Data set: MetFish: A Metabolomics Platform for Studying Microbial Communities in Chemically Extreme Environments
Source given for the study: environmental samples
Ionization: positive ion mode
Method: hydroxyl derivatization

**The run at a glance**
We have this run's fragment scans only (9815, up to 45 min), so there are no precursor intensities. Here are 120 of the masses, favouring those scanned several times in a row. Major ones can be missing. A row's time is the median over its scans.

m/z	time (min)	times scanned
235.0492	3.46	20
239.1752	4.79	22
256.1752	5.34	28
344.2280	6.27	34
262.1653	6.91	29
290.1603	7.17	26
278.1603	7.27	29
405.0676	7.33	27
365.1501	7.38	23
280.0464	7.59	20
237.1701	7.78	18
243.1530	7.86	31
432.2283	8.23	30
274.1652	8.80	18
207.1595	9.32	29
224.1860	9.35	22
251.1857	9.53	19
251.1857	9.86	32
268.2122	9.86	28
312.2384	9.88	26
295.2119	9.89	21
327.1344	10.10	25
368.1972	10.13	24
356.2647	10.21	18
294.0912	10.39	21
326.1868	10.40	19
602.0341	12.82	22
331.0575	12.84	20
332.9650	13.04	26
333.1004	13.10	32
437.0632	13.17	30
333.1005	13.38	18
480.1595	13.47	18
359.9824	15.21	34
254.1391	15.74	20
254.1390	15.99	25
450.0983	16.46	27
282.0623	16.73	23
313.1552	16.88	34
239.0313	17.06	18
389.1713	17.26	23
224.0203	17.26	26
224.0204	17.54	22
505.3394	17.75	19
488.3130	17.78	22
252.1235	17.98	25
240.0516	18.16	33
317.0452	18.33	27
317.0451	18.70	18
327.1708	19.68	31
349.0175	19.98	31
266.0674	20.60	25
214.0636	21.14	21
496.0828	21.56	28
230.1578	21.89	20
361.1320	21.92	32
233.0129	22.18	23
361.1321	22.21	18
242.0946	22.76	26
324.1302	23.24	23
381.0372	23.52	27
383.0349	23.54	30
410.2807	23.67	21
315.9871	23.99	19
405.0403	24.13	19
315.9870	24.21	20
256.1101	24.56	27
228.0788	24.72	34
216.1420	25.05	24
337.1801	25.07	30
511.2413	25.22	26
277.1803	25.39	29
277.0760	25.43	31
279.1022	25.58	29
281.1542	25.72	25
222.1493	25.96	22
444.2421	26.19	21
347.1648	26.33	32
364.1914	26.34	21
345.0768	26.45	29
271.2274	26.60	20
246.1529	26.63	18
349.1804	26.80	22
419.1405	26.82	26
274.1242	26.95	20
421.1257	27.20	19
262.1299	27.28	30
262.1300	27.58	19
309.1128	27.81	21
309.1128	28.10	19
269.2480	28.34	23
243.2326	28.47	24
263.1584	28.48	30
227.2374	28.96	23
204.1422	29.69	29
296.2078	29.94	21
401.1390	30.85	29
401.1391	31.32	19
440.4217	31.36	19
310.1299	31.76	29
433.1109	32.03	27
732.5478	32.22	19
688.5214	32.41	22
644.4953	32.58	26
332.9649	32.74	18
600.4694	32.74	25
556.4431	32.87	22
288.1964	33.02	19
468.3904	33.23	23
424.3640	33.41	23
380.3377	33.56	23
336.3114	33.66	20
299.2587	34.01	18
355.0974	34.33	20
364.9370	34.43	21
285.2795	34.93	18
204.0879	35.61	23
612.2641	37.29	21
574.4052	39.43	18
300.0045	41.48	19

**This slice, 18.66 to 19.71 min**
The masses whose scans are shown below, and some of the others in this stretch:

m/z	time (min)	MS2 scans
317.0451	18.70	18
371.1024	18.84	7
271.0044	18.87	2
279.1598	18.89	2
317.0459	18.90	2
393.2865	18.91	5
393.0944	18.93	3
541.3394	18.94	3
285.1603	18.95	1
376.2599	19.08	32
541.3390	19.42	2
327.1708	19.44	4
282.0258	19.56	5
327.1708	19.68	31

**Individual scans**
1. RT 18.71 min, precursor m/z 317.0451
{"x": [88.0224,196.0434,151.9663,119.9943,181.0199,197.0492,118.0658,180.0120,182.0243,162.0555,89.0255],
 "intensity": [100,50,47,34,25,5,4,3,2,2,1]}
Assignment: Formula candidates: C11H13N2O7S+ 0.15.

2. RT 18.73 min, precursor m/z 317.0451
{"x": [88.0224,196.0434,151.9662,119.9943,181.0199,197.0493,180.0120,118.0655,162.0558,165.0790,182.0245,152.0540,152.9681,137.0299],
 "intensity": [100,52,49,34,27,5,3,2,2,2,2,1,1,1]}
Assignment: Formula candidates: C11H13N2O7S+ 0.18.

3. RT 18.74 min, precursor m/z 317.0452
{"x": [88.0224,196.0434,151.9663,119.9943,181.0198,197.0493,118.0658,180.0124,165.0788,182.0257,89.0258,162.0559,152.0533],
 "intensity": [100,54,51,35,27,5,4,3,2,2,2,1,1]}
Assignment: Formula candidates: C11H13N2O7S+ 0.16.

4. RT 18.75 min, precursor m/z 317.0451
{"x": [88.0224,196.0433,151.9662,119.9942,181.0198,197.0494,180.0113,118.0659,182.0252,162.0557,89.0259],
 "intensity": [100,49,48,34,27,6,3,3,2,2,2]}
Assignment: Formula candidates: C11H13N2O7S+ 0.51. Top candidate: [M+H]+ of C11H12N2O7S. Under C11H13N2O7S+: peaks explained: 196.0433 C9H10NO2S+, 151.9662 C2H2NO5S+, 119.9942 C2H2NO5+, 88.0224 C3H6NS+.

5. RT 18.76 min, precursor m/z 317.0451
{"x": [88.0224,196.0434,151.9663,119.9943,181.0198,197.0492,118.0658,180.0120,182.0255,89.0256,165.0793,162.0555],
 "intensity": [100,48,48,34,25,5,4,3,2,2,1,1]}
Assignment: Formula candidates: C11H13N2O7S+ 0.17.

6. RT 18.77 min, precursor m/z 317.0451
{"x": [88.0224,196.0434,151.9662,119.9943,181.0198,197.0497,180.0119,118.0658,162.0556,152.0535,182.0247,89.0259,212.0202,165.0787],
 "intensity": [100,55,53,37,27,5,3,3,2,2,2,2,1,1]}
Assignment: Formula candidates: C11H13N2O7S+ 0.19.

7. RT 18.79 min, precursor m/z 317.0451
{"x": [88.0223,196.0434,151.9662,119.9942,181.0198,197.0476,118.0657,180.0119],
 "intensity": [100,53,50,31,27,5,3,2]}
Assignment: Formula candidates: C11H13N2O7S+ 0.17.

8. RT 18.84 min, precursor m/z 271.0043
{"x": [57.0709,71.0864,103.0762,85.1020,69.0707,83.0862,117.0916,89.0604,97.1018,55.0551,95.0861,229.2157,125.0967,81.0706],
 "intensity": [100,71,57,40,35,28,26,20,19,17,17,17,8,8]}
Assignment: Fragments with one fitting formula: 69.0707 C5H9+, 57.0709 C4H9+, 55.0551 C4H7+.

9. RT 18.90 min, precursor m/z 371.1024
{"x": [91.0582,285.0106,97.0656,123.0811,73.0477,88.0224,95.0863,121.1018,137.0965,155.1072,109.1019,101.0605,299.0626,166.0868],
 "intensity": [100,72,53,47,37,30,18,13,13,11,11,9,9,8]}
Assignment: Fragments with one fitting formula: 123.0811 C8H11O+, 121.1018 C9H13+, 109.1019 C8H13+, 101.0605 C5H9O2+, 97.0656 C6H9O+, 95.0863 C7H11+.

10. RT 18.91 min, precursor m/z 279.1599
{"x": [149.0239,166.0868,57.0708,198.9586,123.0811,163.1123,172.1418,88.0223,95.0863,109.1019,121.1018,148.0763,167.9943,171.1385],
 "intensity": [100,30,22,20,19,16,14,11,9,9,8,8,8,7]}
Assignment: [M+H]+ of C16H22O4; a weak lead is Dibutyl phthalate, CCCCOC(=O)c1ccccc1C(=O)OCCCC or something close to it.
Fragment ions:
m/z 171.1385 C10H19O2+
m/z 163.1123 C11H15O+
m/z 149.0239 C8H5O3+
m/z 123.0811 C8H11O+
m/z 121.1018 C9H13+
m/z 109.1019 C8H13+
m/z 95.0863 C7H11+
m/z 57.0708 C4H9+
Structure candidates for C16H22O4 [M+H]+, most likely first:
Dibutyl phthalate, CCCCOC(=O)c1ccccc1C(=O)OCCCC (0.10)
other (0.90)

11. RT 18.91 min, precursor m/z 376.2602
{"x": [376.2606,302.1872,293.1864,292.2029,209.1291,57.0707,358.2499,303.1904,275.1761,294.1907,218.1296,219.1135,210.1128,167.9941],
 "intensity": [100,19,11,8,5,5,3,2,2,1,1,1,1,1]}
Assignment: Ion formula C21H34N3O3+; adduct and structure open.
Fragment ions:
m/z 376.2606 C21H34N3O3+ precursor
m/z 358.2499 C21H32N3O2+ (loss of H2O)
m/z 302.1872 C17H24N3O2+ (loss of C4H10O)
m/z 292.2029 C16H26N3O2+ (loss of C5H8O)
m/z 275.1761 C16H23N2O2+
m/z 218.1296 C12H16N3O+
m/z 209.1291 C11H17N2O2+
m/z 57.0707 C4H9+

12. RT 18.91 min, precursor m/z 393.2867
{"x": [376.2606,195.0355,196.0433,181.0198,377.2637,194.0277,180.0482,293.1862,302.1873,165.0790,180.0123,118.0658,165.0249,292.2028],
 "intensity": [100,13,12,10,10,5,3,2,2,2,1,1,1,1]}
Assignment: [M+NH4]+ of C21H33N3O3; best candidate, uncertain: CC(C)(C)C(=O)Nc1cc(NC(=O)C(C)(C)C)cc(NC(=O)C(C)(C)C)c1. Likely class: Benzene and substituted derivatives. A better scan would help confirm this.
Fragment ions:
m/z 376.2606 C21H34N3O3+ (loss of NH3)
Structure candidates for C21H33N3O3 [M+NH4]+, most likely first:
CC(C)(C)C(=O)Nc1cc(NC(=O)C(C)(C)C)cc(NC(=O)C(C)(C)C)c1 (0.55)
N-[3,5-bis(2-methylbutanoylamino)phenyl]-2-methylbutanamide, CCC(C)C(=O)Nc1cc(NC(=O)C(C)CC)cc(NC(=O)C(C)CC)c1 (0.04)
other (0.41)

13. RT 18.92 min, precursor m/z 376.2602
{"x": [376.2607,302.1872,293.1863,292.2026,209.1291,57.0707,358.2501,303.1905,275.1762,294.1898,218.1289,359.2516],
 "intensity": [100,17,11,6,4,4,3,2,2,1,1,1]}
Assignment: [M+H]+ of C21H33N3O3, probably CC(C)(C)C(=O)Nc1cc(NC(=O)C(C)(C)C)cc(NC(=O)C(C)(C)C)c1.
Fragment ions:
m/z 376.2607 C21H34N3O3+ precursor
m/z 358.2501 C21H32N3O2+ (loss of H2O)
m/z 302.1872 C17H24N3O2+ (loss of C4H10O)
m/z 292.2026 C16H26N3O2+ (loss of C5H8O)
m/z 275.1762 C16H23N2O2+
m/z 209.1291 C11H17N2O2+
m/z 57.0707 C4H9+
Structure candidates for C21H33N3O3 [M+H]+, most likely first:
CC(C)(C)C(=O)Nc1cc(NC(=O)C(C)(C)C)cc(NC(=O)C(C)(C)C)c1 (0.76)
other (0.24)

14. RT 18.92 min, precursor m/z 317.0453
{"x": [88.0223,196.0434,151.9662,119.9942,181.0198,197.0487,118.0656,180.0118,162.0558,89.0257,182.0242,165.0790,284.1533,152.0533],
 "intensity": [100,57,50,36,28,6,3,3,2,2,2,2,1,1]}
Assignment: Formula candidates: C11H13N2O7S+ 0.44.

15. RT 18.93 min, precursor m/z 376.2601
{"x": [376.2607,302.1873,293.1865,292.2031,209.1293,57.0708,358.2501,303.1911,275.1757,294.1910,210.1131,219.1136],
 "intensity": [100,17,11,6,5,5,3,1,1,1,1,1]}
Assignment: [M+H]+ of C21H33N3O3, probably CC(C)(C)C(=O)Nc1cc(NC(=O)C(C)(C)C)cc(NC(=O)C(C)(C)C)c1. Likely class: Benzene and substituted derivatives.
Fragment ions:
m/z 376.2607 C21H34N3O3+ precursor
m/z 358.2501 C21H32N3O2+ (loss of H2O)
m/z 302.1873 C17H24N3O2+ (loss of C4H10O)
m/z 292.2031 C16H26N3O2+ (loss of C5H8O)
m/z 219.1136 C12H15N2O2+
m/z 210.1131 C11H16NO3+
m/z 209.1293 C11H17N2O2+
m/z 57.0708 C4H9+
Structure candidates for C21H33N3O3 [M+H]+, most likely first:
CC(C)(C)C(=O)Nc1cc(NC(=O)C(C)(C)C)cc(NC(=O)C(C)(C)C)c1 (0.76)
other (0.24)

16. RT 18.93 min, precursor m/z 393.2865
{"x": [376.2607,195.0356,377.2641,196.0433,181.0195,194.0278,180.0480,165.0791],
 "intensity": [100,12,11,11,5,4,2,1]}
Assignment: Tentative composition C21H37N4O3+. Another ion of the same compound would help confirm this.
Fragment ions:
m/z 376.2607 C21H34N3O3+ (loss of NH3)

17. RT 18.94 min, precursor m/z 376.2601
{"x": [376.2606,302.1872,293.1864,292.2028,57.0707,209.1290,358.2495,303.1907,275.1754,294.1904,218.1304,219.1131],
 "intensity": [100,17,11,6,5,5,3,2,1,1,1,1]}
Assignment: [M+H]+ of C21H33N3O3, probably CC(C)(C)C(=O)Nc1cc(NC(=O)C(C)(C)C)cc(NC(=O)C(C)(C)C)c1.
Fragment ions:
m/z 376.2606 C21H34N3O3+ precursor
m/z 302.1872 C17H24N3O2+ (loss of C4H10O)
m/z 292.2028 C16H26N3O2+ (loss of C5H8O)
m/z 218.1304 C12H16N3O+
m/z 209.1290 C11H17N2O2+
m/z 57.0707 C4H9+
Structure candidates for C21H33N3O3 [M+H]+, most likely first:
CC(C)(C)C(=O)Nc1cc(NC(=O)C(C)(C)C)cc(NC(=O)C(C)(C)C)c1 (0.76)
other (0.24)

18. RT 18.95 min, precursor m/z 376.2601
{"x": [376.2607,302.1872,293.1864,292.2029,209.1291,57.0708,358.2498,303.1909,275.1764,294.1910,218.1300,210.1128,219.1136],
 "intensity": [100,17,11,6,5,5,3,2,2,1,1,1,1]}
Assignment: [M+H]+ of C21H33N3O3, probably CC(C)(C)C(=O)Nc1cc(NC(=O)C(C)(C)C)cc(NC(=O)C(C)(C)C)c1.
Fragment ions:
m/z 376.2607 C21H34N3O3+ precursor
m/z 358.2498 C21H32N3O2+ (loss of H2O)
m/z 302.1872 C17H24N3O2+ (loss of C4H10O)
m/z 292.2029 C16H26N3O2+ (loss of C5H8O)
m/z 275.1764 C16H23N2O2+
m/z 218.1300 C12H16N3O+
m/z 209.1291 C11H17N2O2+
m/z 57.0708 C4H9+
Structure candidates for C21H33N3O3 [M+H]+, most likely first:
CC(C)(C)C(=O)Nc1cc(NC(=O)C(C)(C)C)cc(NC(=O)C(C)(C)C)c1 (0.76)
other (0.24)

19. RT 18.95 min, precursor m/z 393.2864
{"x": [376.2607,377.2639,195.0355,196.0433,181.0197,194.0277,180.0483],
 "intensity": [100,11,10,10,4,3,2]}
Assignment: Tentative composition C21H37N4O3+. Another ion of the same compound would help confirm this.
Fragment ions:
m/z 376.2607 C21H34N3O3+ (loss of NH3)

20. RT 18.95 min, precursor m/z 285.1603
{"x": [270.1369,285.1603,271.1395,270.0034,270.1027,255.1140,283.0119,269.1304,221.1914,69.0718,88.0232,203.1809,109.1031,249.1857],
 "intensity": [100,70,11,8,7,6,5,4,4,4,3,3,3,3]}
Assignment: Tentative composition C17H21N2O2+. The call may need more than this one scan.
Fragment ions:
m/z 285.1603 C17H21N2O2+ precursor
m/z 270.1369 C16H18N2O2+•
m/z 269.1304 C16H17N2O2+ (loss of CH4)
m/z 255.1140 C15H15N2O2+ (loss of C2H6)

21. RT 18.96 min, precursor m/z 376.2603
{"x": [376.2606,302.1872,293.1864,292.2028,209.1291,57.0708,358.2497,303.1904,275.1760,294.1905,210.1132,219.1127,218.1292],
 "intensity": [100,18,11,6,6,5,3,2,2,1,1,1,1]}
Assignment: [M+H]+ of C21H33N3O3, probably CC(C)(C)C(=O)Nc1cc(NC(=O)C(C)(C)C)cc(NC(=O)C(C)(C)C)c1.
Fragment ions:
m/z 376.2606 C21H34N3O3+ precursor
m/z 358.2497 C21H32N3O2+ (loss of H2O)
m/z 302.1872 C17H24N3O2+ (loss of C4H10O)
m/z 292.2028 C16H26N3O2+ (loss of C5H8O)
m/z 275.1760 C16H23N2O2+
m/z 210.1132 C11H16NO3+
m/z 209.1291 C11H17N2O2+
m/z 57.0708 C4H9+
Structure candidates for C21H33N3O3 [M+H]+, most likely first:
CC(C)(C)C(=O)Nc1cc(NC(=O)C(C)(C)C)cc(NC(=O)C(C)(C)C)c1 (0.76)
other (0.24)

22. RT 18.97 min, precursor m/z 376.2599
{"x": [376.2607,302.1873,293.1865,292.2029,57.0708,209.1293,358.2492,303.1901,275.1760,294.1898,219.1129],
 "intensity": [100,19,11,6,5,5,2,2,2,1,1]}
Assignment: [M+H]+ of C21H33N3O3, probably CC(C)(C)C(=O)Nc1cc(NC(=O)C(C)(C)C)cc(NC(=O)C(C)(C)C)c1.
Fragment ions:
m/z 376.2607 C21H34N3O3+ precursor
m/z 302.1873 C17H24N3O2+ (loss of C4H10O)
m/z 292.2029 C16H26N3O2+ (loss of C5H8O)
m/z 209.1293 C11H17N2O2+
m/z 57.0708 C4H9+
Structure candidates for C21H33N3O3 [M+H]+, most likely first:
CC(C)(C)C(=O)Nc1cc(NC(=O)C(C)(C)C)cc(NC(=O)C(C)(C)C)c1 (0.76)
other (0.24)

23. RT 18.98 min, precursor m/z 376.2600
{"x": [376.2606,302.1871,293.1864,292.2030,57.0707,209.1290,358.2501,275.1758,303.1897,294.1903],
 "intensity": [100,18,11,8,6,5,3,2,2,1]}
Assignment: [M+H]+ of C21H33N3O3, probably CC(C)(C)C(=O)Nc1cc(NC(=O)C(C)(C)C)cc(NC(=O)C(C)(C)C)c1. Likely class: Benzene and substituted derivatives.
Fragment ions:
m/z 376.2606 C21H34N3O3+ precursor
m/z 358.2501 C21H32N3O2+ (loss of H2O)
m/z 302.1871 C17H24N3O2+ (loss of C4H10O)
m/z 292.2030 C16H26N3O2+ (loss of C5H8O)
m/z 209.1290 C11H17N2O2+
m/z 57.0707 C4H9+
Structure candidates for C21H33N3O3 [M+H]+, most likely first:
CC(C)(C)C(=O)Nc1cc(NC(=O)C(C)(C)C)cc(NC(=O)C(C)(C)C)c1 (0.76)
other (0.24)

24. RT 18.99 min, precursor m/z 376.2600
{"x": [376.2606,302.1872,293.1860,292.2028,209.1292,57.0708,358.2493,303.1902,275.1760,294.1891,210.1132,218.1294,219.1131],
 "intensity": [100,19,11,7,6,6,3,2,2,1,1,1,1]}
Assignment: [M+H]+ of C21H33N3O3, probably CC(C)(C)C(=O)Nc1cc(NC(=O)C(C)(C)C)cc(NC(=O)C(C)(C)C)c1. Likely class: Benzene and substituted derivatives.
Fragment ions:
m/z 376.2606 C21H34N3O3+ precursor
m/z 302.1872 C17H24N3O2+ (loss of C4H10O)
m/z 292.2028 C16H26N3O2+ (loss of C5H8O)
m/z 275.1760 C16H23N2O2+
m/z 218.1294 C12H16N3O+
m/z 210.1132 C11H16NO3+
m/z 209.1292 C11H17N2O2+
m/z 57.0708 C4H9+
Structure candidates for C21H33N3O3 [M+H]+, most likely first:
CC(C)(C)C(=O)Nc1cc(NC(=O)C(C)(C)C)cc(NC(=O)C(C)(C)C)c1 (0.76)
other (0.24)

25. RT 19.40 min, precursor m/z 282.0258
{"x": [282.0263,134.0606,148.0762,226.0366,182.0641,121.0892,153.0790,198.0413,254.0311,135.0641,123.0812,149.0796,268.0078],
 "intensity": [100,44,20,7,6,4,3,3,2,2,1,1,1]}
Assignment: Formula only (level 4): C12H11NO3S2, [M+H]+.
Fragment ions:
m/z 282.0263 C12H12NO3S2+ precursor
m/z 254.0311 C11H12NO2S2+ (loss of CO)
m/z 226.0366 C10H12NOS2+ (loss of C2O2)
m/z 198.0413 C9H12NS2+ (loss of C3O3)
m/z 182.0641 C9H12NOS+ (loss of C3O2S)
m/z 148.0762 C9H10NO+
m/z 134.0606 C8H8NO+

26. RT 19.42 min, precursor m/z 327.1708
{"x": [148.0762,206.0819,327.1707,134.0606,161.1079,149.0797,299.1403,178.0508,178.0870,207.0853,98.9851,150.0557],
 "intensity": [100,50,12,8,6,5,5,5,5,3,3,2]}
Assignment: C19H23N2O3+; most likely C19H22N2O3 as [M+H]+. No structure assigned.
Fragment ions:
m/z 327.1707 C19H23N2O3+ precursor
m/z 299.1403 C17H19N2O3+ (loss of C2H4)
m/z 206.0819 C11H12NO3+
m/z 178.0870 C10H12NO2+
m/z 178.0508 C9H8NO3+
m/z 161.1079 C10H13N2+
m/z 148.0762 C9H10NO+
m/z 134.0606 C8H8NO+

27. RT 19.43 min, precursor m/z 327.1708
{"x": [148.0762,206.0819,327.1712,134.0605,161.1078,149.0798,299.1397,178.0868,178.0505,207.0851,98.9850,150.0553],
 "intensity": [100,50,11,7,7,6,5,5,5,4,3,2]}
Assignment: C19H23N2O3+; most likely C19H22N2O3 as [M+H]+. No structure assigned. Likely class: Benzene and substituted derivatives.
Fragment ions:
m/z 327.1712 C19H23N2O3+ precursor
m/z 299.1397 C17H19N2O3+ (loss of C2H4)
m/z 206.0819 C11H12NO3+
m/z 178.0868 C10H12NO2+
m/z 178.0505 C9H8NO3+
m/z 161.1078 C10H13N2+
m/z 148.0762 C9H10NO+
m/z 134.0605 C8H8NO+

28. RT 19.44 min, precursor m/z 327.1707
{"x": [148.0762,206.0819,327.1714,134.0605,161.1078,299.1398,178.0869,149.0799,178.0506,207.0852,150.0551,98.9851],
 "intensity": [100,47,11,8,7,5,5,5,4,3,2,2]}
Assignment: C19H23N2O3+; most likely C19H22N2O3 as [M+H]+. No structure assigned.
Fragment ions:
m/z 327.1714 C19H23N2O3+ precursor
m/z 299.1398 C17H19N2O3+ (loss of C2H4)
m/z 206.0819 C11H12NO3+
m/z 178.0869 C10H12NO2+
m/z 178.0506 C9H8NO3+
m/z 161.1078 C10H13N2+
m/z 148.0762 C9H10NO+
m/z 134.0605 C8H8NO+

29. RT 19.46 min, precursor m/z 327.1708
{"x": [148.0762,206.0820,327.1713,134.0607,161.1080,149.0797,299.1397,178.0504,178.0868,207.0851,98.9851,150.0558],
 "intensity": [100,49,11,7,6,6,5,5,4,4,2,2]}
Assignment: C19H23N2O3+; most likely C19H22N2O3 as [M+H]+. No structure assigned.
Fragment ions:
m/z 327.1713 C19H23N2O3+ precursor
m/z 206.0820 C11H12NO3+
m/z 178.0868 C10H12NO2+
m/z 178.0504 C9H8NO3+
m/z 161.1080 C10H13N2+
m/z 148.0762 C9H10NO+
m/z 134.0607 C8H8NO+

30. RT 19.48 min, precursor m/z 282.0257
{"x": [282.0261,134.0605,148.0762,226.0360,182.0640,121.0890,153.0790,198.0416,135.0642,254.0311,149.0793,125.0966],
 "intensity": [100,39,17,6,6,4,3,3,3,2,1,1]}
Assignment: Level 4: C12H11NO3S2 | [M+H]+.
Fragment ions:
m/z 282.0261 C12H12NO3S2+ precursor
m/z 254.0311 C11H12NO2S2+ (loss of CO)
m/z 226.0360 C10H12NOS2+ (loss of C2O2)
m/z 198.0416 C9H12NS2+ (loss of C3O3)
m/z 182.0640 C9H12NOS+ (loss of C3O2S)
m/z 148.0762 C9H10NO+
m/z 134.0605 C8H8NO+

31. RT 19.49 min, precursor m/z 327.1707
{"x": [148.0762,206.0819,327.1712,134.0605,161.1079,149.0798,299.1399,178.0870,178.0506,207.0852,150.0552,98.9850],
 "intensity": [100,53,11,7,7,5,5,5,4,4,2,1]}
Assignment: C19H23N2O3+; most likely C19H22N2O3 as [M+H]+. No structure assigned.
Fragment ions:
m/z 327.1712 C19H23N2O3+ precursor
m/z 299.1399 C17H19N2O3+ (loss of C2H4)
m/z 206.0819 C11H12NO3+
m/z 178.0870 C10H12NO2+
m/z 178.0506 C9H8NO3+
m/z 161.1079 C10H13N2+
m/z 148.0762 C9H10NO+
m/z 134.0605 C8H8NO+

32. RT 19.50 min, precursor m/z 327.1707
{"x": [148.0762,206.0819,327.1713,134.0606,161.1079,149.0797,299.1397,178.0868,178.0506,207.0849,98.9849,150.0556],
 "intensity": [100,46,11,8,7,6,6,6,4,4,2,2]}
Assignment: C19H23N2O3+; most likely C19H22N2O3 as [M+H]+. No structure assigned.
Fragment ions:
m/z 327.1713 C19H23N2O3+ precursor
m/z 206.0819 C11H12NO3+
m/z 178.0868 C10H12NO2+
m/z 178.0506 C9H8NO3+
m/z 161.1079 C10H13N2+
m/z 148.0762 C9H10NO+
m/z 134.0606 C8H8NO+

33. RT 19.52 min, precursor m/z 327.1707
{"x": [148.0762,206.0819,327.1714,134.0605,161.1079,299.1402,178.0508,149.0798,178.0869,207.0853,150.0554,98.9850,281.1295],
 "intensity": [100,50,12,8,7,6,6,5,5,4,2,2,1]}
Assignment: C19H23N2O3+; most likely C19H22N2O3 as [M+H]+. No structure assigned. Likely class: Benzene and substituted derivatives.
Fragment ions:
m/z 327.1714 C19H23N2O3+ precursor
m/z 299.1402 C17H19N2O3+ (loss of C2H4)
m/z 206.0819 C11H12NO3+
m/z 178.0869 C10H12NO2+
m/z 178.0508 C9H8NO3+
m/z 161.1079 C10H13N2+
m/z 148.0762 C9H10NO+
m/z 134.0605 C8H8NO+

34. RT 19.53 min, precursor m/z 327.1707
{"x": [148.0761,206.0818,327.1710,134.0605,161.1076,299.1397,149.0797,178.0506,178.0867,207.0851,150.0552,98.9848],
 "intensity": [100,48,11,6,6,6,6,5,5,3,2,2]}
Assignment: C19H23N2O3+; most likely C19H22N2O3 as [M+H]+. No structure assigned.
Fragment ions:
m/z 327.1710 C19H23N2O3+ precursor
m/z 299.1397 C17H19N2O3+ (loss of C2H4)
m/z 206.0818 C11H12NO3+
m/z 178.0867 C10H12NO2+
m/z 178.0506 C9H8NO3+
m/z 161.1076 C10H13N2+
m/z 148.0761 C9H10NO+
m/z 134.0605 C8H8NO+

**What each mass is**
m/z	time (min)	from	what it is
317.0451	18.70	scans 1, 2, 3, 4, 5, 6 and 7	not assigned
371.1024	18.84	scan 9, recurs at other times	not assigned (perhaps background, or a peak's tail)
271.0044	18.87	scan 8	not assigned
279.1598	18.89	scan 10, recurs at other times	tentatively Dibutyl phthalate or an isomer, C16H22O4 [M+H]+, usually a lab contaminant (perhaps background, or a peak's tail)
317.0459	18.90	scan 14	not assigned
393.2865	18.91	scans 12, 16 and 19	tentatively CC(C)(C)C(=O)Nc1cc(NC(=O)C(C)(C)C)cc(NC(=O)C(C)(C)C)c1, C21H33N3O3 [M+NH4]+, usually a lab contaminant
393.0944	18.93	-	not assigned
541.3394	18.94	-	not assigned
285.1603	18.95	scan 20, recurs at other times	tentatively C17H21N2O2+ (perhaps background, or a peak's tail)
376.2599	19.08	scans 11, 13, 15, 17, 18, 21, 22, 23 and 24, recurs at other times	likely CC(C)(C)C(=O)Nc1cc(NC(=O)C(C)(C)C)cc(NC(=O)C(C)(C)C)c1, C21H33N3O3 [M+H]+, usually a lab contaminant (perhaps background, or a peak's tail)
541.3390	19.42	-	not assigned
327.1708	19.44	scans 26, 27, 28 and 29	probably C19H22N2O3 [M+H]+
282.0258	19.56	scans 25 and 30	probably C12H11NO3S2 [M+H]+
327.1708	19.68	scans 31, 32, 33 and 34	probably C19H22N2O3 [M+H]+